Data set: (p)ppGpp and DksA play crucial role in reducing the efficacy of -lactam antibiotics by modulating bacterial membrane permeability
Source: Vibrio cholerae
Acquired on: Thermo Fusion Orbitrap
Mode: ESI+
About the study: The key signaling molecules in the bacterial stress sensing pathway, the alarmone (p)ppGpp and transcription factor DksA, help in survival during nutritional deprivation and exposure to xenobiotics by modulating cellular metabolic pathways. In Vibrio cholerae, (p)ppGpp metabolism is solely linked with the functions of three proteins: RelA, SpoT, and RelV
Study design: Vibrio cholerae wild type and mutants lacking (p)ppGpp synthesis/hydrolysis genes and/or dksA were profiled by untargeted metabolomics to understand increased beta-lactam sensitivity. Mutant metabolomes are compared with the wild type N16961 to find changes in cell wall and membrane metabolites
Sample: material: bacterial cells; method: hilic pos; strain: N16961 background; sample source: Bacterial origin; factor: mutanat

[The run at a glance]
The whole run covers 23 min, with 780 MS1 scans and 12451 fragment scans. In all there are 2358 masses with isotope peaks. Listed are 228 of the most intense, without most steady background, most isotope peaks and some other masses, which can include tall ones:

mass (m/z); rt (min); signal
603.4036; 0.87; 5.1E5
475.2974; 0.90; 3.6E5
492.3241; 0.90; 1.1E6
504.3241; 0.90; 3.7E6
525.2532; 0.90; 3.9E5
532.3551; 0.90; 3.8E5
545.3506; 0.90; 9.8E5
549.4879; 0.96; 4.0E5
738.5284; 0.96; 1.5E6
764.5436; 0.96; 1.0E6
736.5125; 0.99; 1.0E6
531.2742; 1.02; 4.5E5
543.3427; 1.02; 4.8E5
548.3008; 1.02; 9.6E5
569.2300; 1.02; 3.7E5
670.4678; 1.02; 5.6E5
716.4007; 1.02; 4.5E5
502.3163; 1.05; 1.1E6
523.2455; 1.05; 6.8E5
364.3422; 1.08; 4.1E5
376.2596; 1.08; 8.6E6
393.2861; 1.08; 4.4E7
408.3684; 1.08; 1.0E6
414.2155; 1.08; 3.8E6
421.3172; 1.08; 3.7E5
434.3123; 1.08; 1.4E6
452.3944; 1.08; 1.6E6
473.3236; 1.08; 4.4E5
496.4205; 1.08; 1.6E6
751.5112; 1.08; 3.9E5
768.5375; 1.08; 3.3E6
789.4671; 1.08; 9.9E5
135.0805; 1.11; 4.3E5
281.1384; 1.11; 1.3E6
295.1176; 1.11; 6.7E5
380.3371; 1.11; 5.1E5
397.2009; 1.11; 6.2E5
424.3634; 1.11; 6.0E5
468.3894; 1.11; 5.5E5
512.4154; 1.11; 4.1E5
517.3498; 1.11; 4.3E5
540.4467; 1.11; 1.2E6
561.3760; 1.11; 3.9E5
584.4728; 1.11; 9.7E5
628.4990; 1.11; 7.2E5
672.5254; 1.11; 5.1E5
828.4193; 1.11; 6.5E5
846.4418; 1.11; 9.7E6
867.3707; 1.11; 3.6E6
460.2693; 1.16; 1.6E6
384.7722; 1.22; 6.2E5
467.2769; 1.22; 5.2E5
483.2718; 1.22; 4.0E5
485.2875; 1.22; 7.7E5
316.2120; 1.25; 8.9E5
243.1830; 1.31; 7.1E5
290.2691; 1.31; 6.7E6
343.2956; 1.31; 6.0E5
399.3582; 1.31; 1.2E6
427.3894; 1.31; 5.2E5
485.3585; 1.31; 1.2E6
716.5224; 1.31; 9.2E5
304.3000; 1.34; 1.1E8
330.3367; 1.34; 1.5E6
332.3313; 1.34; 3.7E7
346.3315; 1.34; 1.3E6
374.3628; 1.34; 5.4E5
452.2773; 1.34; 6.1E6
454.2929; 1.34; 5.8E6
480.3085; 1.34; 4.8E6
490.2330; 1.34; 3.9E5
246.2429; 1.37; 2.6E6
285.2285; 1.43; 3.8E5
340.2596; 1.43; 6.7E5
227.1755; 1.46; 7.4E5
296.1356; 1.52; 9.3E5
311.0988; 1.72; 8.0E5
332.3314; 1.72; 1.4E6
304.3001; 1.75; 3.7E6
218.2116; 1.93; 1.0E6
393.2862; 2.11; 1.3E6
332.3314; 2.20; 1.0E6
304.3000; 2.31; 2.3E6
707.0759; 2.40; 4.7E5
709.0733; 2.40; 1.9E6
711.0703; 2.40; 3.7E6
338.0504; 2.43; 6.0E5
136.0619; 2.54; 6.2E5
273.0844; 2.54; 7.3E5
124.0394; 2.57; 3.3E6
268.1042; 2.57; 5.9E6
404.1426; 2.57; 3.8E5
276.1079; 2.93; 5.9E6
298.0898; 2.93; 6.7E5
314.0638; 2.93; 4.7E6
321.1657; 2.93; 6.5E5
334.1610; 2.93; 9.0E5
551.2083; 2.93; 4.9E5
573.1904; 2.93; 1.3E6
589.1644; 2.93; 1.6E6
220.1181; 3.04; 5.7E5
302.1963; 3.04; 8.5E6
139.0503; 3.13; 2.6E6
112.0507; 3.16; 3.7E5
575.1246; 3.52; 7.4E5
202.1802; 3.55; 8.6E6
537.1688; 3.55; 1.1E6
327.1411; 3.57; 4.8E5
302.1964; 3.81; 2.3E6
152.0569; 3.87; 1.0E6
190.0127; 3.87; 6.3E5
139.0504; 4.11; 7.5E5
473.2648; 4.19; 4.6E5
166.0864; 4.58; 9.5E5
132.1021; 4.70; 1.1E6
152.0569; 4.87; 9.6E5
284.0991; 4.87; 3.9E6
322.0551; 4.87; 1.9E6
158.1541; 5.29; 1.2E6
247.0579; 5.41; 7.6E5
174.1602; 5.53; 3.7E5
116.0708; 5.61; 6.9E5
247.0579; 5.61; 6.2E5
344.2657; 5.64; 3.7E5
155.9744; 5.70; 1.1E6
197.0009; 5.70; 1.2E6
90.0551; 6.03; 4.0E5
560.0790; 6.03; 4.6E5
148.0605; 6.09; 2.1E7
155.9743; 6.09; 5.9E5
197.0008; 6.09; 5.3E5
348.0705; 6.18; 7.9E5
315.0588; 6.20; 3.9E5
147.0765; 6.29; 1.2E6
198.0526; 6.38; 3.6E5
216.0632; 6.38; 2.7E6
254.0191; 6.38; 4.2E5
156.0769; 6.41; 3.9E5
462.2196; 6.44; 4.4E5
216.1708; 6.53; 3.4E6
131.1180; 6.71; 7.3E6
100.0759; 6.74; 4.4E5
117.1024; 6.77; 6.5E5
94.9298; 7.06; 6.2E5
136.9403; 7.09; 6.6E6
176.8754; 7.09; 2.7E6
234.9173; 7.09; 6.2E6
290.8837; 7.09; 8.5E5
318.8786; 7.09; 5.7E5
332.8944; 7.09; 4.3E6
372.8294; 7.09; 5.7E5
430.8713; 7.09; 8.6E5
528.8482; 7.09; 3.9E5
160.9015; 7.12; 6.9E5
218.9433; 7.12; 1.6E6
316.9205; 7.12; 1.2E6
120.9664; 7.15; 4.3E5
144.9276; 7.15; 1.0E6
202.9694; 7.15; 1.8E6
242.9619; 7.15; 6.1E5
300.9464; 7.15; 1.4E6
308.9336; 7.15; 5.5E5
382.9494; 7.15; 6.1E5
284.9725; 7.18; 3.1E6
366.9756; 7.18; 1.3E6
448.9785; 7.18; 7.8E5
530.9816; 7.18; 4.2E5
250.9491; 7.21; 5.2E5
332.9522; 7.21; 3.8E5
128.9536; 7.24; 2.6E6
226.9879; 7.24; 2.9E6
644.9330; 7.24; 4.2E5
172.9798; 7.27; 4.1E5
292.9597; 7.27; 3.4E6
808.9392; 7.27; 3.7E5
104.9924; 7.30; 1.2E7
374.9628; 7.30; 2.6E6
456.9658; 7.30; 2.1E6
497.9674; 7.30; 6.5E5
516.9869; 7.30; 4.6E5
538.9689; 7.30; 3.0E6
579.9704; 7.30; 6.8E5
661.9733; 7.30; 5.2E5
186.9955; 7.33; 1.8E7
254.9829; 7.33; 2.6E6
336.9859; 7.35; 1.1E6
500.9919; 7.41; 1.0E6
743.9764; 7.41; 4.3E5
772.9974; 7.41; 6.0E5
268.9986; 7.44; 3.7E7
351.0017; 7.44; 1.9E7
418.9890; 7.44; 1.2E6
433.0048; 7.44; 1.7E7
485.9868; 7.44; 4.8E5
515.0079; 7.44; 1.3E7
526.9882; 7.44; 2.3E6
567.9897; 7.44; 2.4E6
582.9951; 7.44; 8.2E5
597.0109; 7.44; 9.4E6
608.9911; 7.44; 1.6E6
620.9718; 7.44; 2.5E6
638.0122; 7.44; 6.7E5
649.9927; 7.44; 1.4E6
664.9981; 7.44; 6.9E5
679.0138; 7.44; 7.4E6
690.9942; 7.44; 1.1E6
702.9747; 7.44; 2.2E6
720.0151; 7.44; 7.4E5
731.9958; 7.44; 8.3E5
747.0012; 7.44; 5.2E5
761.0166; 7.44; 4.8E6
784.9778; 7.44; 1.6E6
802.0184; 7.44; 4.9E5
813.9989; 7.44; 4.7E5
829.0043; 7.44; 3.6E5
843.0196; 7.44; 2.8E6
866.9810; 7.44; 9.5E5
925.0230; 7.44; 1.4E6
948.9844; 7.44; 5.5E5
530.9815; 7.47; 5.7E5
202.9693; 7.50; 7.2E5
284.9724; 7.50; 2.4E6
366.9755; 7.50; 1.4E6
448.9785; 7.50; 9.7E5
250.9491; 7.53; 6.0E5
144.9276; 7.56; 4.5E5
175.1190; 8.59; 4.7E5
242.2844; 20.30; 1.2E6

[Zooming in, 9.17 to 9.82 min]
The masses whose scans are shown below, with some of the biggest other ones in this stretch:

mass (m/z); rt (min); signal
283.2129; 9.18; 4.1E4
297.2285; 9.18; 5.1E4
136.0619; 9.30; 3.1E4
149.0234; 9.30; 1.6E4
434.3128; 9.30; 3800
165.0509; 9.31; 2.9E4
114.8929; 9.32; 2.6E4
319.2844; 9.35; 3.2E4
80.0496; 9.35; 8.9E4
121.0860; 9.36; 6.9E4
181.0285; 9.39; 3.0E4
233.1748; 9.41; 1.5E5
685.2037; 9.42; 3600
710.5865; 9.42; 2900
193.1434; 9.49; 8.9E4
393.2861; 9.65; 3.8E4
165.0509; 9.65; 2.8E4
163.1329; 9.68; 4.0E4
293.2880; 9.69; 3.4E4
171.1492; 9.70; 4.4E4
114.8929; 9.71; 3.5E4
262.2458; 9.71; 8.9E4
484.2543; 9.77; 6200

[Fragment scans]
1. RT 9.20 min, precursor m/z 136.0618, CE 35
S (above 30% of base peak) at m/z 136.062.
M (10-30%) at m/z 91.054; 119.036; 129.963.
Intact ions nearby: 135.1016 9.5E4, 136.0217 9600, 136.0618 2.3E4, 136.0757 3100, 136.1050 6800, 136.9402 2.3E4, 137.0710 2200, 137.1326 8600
The ion is C5H6N5+.

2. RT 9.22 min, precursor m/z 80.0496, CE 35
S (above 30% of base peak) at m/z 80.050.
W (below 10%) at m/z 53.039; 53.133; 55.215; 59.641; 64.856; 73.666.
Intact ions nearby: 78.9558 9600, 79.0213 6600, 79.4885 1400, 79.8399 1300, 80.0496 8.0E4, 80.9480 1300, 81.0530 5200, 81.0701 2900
The ion is C5H6N+. A better scan would help confirm this.

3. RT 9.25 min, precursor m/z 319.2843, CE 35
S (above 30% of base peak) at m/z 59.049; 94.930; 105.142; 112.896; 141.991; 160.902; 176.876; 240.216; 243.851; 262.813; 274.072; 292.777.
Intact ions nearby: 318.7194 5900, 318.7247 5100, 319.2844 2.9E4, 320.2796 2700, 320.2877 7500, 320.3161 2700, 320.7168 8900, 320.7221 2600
Tentative composition C18H39O4+. This ion alone may not settle the call. Much of the strong signal is not assigned to this ion.

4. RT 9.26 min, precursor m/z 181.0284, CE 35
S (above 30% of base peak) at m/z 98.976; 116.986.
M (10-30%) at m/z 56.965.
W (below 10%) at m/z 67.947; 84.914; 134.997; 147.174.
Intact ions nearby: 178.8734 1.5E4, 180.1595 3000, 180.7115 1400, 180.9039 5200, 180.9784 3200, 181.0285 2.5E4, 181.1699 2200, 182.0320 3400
Reads as inorganic or metal-containing ion. Confidence 0.80.

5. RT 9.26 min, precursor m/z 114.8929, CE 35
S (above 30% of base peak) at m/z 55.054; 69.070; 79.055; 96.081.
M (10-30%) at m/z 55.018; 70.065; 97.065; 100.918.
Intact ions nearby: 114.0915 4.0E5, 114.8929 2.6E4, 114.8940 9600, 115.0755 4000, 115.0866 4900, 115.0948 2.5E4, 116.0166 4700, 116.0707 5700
Unknown. The spectrum may be mixed.

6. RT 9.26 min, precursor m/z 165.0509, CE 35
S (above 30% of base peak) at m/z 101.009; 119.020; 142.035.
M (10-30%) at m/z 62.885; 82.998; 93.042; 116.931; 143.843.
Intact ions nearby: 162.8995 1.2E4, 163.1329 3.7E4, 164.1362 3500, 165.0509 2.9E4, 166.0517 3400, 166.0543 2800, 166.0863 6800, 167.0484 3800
Likely magnesium adduct ion: MgC6H9N2O2+. Confidence 0.65.

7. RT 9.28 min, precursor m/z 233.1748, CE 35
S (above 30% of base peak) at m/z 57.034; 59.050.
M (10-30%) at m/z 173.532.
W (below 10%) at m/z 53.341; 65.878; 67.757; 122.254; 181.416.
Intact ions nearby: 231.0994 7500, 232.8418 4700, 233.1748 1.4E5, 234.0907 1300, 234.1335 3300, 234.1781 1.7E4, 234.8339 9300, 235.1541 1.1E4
The ion is C12H25O4+. Confidence 0.99.
Peak formulas, by exact mass:
57.034 C3H5O+ (C9H20O3 lost)
59.050 C3H7O+ (C9H18O3 lost)

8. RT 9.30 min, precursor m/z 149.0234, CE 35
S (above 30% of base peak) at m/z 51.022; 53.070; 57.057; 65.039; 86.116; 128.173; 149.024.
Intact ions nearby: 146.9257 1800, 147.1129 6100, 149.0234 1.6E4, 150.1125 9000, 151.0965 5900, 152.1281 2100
The ion is C8H5O3+. Much of the strong signal is not assigned to this ion.

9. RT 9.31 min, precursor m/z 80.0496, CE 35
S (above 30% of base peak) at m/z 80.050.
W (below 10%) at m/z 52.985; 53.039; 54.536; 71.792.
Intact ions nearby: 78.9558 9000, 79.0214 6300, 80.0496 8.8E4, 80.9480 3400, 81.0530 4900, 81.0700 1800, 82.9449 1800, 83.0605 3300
The ion is C5H6N+. A better scan would help confirm this. Confidence 0.98.
Peak formulas, by exact mass:
53.039 C4H5+ (HCN lost)
80.050 C5H6N+ precursor

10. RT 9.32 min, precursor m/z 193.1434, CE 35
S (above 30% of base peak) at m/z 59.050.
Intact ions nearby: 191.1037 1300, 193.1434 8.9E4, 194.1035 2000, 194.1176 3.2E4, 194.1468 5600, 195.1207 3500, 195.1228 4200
Ion C9H21O4+, likely [M+H]+ of C9H20O4; structure open. Confidence 0.72.
Peak formulas, by exact mass:
59.050 C3H7O+ (C6H14O3 lost)
Ranked candidates for C9H20O4 [M+H]+:
2-[2-(2-hydroxypropoxy)propoxy]propan-1-ol, CC(O)COC(C)COC(C)CO 0.28
CC(CO)OCCCOCCCO (in silico) 0.04
CCOCCC(OCC)OCCO (in silico) 0.03
something else 0.65

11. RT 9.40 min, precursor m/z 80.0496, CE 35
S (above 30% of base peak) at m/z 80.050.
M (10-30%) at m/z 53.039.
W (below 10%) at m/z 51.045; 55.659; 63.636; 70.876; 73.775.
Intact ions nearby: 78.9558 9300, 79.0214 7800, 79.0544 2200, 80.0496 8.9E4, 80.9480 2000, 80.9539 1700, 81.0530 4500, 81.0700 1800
The ion is C5H6N+. A better scan would help confirm this. Confidence 0.97.
Peak formulas, by exact mass:
53.039 C4H5+ (HCN lost)
80.050 C5H6N+ precursor

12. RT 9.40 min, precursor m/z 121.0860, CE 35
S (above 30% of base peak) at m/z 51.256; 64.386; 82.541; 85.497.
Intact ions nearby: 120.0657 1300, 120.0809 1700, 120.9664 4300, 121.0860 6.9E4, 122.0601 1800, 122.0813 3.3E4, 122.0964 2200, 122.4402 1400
Tentative composition C5H13O3+. A better scan would help confirm this. Much of the strong signal is not assigned to this ion.

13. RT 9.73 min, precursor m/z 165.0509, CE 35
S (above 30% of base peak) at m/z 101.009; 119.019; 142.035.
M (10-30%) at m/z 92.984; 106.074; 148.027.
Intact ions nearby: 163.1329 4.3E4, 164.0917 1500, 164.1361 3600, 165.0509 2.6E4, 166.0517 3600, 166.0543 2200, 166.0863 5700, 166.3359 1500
Likely magnesium adduct ion: MgC6H9N2O2+. Confidence 0.65.

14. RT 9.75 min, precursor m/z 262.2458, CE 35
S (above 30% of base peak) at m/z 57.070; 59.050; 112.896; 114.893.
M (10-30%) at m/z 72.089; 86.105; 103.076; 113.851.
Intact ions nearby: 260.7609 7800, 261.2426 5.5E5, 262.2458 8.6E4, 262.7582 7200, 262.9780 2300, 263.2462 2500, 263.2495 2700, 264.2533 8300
Ion C15H33O3+, likely [M+H]+ of C15H32O3; structure open. The selected precursor is its M+1 isotope peak. Confidence 0.90.

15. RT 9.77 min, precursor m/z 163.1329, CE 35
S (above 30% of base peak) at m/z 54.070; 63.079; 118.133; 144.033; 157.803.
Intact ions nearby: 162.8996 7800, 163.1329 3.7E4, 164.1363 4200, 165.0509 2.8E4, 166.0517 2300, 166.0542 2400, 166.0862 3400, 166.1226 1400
Tentative composition C8H19O3+. Much of the strong signal is not assigned to this ion.

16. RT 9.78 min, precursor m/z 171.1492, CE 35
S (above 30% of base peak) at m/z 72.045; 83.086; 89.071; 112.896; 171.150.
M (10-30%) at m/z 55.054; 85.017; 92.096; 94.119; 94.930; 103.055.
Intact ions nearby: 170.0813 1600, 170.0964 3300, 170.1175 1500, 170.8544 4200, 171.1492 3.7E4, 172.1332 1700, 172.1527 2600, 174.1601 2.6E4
[M+H]+ of C9H18N2O; best candidate, uncertain: 3-Cyclohexyl-1,1-dimethylurea, CN(C)C(=O)NC1CCCCC1. Confidence 0.59.
Peak formulas, by exact mass:
55.054 C4H7+ (C5H12N2O lost)
72.045 C3H6NO+ (C6H13N lost)
83.086 C6H11+ (C3H8N2O lost)
89.071 C3H9N2O+ (C6H10 lost)
171.150 C9H19N2O+ precursor
Ranked candidates for C9H18N2O [M+H]+:
3-Cyclohexyl-1,1-dimethylurea, CN(C)C(=O)NC1CCCCC1 0.59
N,N,4,4,6-pentamethyl-5,6-dihydro-1,3-oxazin-2-amine, CC1CC(C)(C)N=C(N(C)C)O1 0.05
something else 0.36

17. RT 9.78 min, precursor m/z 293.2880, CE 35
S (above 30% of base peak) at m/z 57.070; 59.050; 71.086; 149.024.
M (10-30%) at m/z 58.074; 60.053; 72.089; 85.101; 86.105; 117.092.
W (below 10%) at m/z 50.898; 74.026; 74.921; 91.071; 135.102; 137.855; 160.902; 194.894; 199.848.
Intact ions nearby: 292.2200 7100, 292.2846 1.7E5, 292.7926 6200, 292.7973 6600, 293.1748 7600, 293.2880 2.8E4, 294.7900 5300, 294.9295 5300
Ion C16H38NO3+, likely [M+NH4]+ of C16H34O3; structure open. The selected precursor is its M+1 isotope peak. Confidence 0.89.

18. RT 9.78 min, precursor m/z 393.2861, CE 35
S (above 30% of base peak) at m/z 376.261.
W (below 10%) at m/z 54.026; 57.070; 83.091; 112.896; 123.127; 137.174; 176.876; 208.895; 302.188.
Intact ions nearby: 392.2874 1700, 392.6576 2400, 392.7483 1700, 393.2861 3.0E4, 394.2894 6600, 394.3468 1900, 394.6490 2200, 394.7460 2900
The ion is C21H37N4O3+. A better scan would help confirm this. Confidence 0.91.
Peak formulas, by exact mass:
57.070 C4H9+
376.261 C21H34N3O3+ (NH3 lost)

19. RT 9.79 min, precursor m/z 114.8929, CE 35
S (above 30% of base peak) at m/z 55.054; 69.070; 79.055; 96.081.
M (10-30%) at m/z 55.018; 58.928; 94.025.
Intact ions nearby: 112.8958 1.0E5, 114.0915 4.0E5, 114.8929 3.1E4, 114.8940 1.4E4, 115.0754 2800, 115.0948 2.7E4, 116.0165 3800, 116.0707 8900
Unassigned. The spectrum may be mixed.

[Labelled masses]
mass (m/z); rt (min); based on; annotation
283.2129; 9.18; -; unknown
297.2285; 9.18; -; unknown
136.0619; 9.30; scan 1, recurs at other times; probably C5H6N5+ (perhaps background, or a peak's tail)
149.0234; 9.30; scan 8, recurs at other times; probably C8H5O3+ (the spectrum may be mixed) (perhaps background, or a peak's tail)
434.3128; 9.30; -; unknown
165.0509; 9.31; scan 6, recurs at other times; probably a magnesium adduct ion (perhaps background, or a peak's tail)
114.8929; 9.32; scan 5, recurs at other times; unknown (perhaps background, or a peak's tail)
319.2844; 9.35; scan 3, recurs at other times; tentatively C18H39O4+ (the spectrum may be mixed) (perhaps background, or a peak's tail)
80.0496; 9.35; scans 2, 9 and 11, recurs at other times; probably C5H6N+ (perhaps background, or a peak's tail)
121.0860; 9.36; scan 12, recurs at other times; tentatively C5H13O3+ (the spectrum may be mixed) (perhaps background, or a peak's tail)
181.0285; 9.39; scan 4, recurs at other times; probably an inorganic or metal-containing ion (perhaps background, or a peak's tail)
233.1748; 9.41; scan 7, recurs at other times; C12H25O4+ (perhaps background, or a peak's tail)
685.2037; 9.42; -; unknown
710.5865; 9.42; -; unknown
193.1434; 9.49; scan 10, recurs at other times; probably C9H20O4 [M+H]+ (perhaps background, or a peak's tail)
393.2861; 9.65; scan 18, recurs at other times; probably C21H37N4O3+ (perhaps background, or a peak's tail)
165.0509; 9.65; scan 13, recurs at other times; probably a magnesium adduct ion (perhaps background, or a peak's tail)
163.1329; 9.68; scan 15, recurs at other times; tentatively C8H19O3+ (the spectrum may be mixed) (perhaps background, or a peak's tail)
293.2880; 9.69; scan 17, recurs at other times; perhaps an isotope peak of C16H38NO3+ (perhaps background, or a peak's tail)
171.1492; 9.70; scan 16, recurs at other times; tentatively 3-Cyclohexyl-1,1-dimethylurea, C9H18N2O [M+H]+ (perhaps background, or a peak's tail)
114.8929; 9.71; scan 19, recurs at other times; unknown (perhaps background, or a peak's tail)
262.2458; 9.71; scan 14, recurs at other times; perhaps an isotope peak of C15H33O3+ (perhaps background, or a peak's tail)
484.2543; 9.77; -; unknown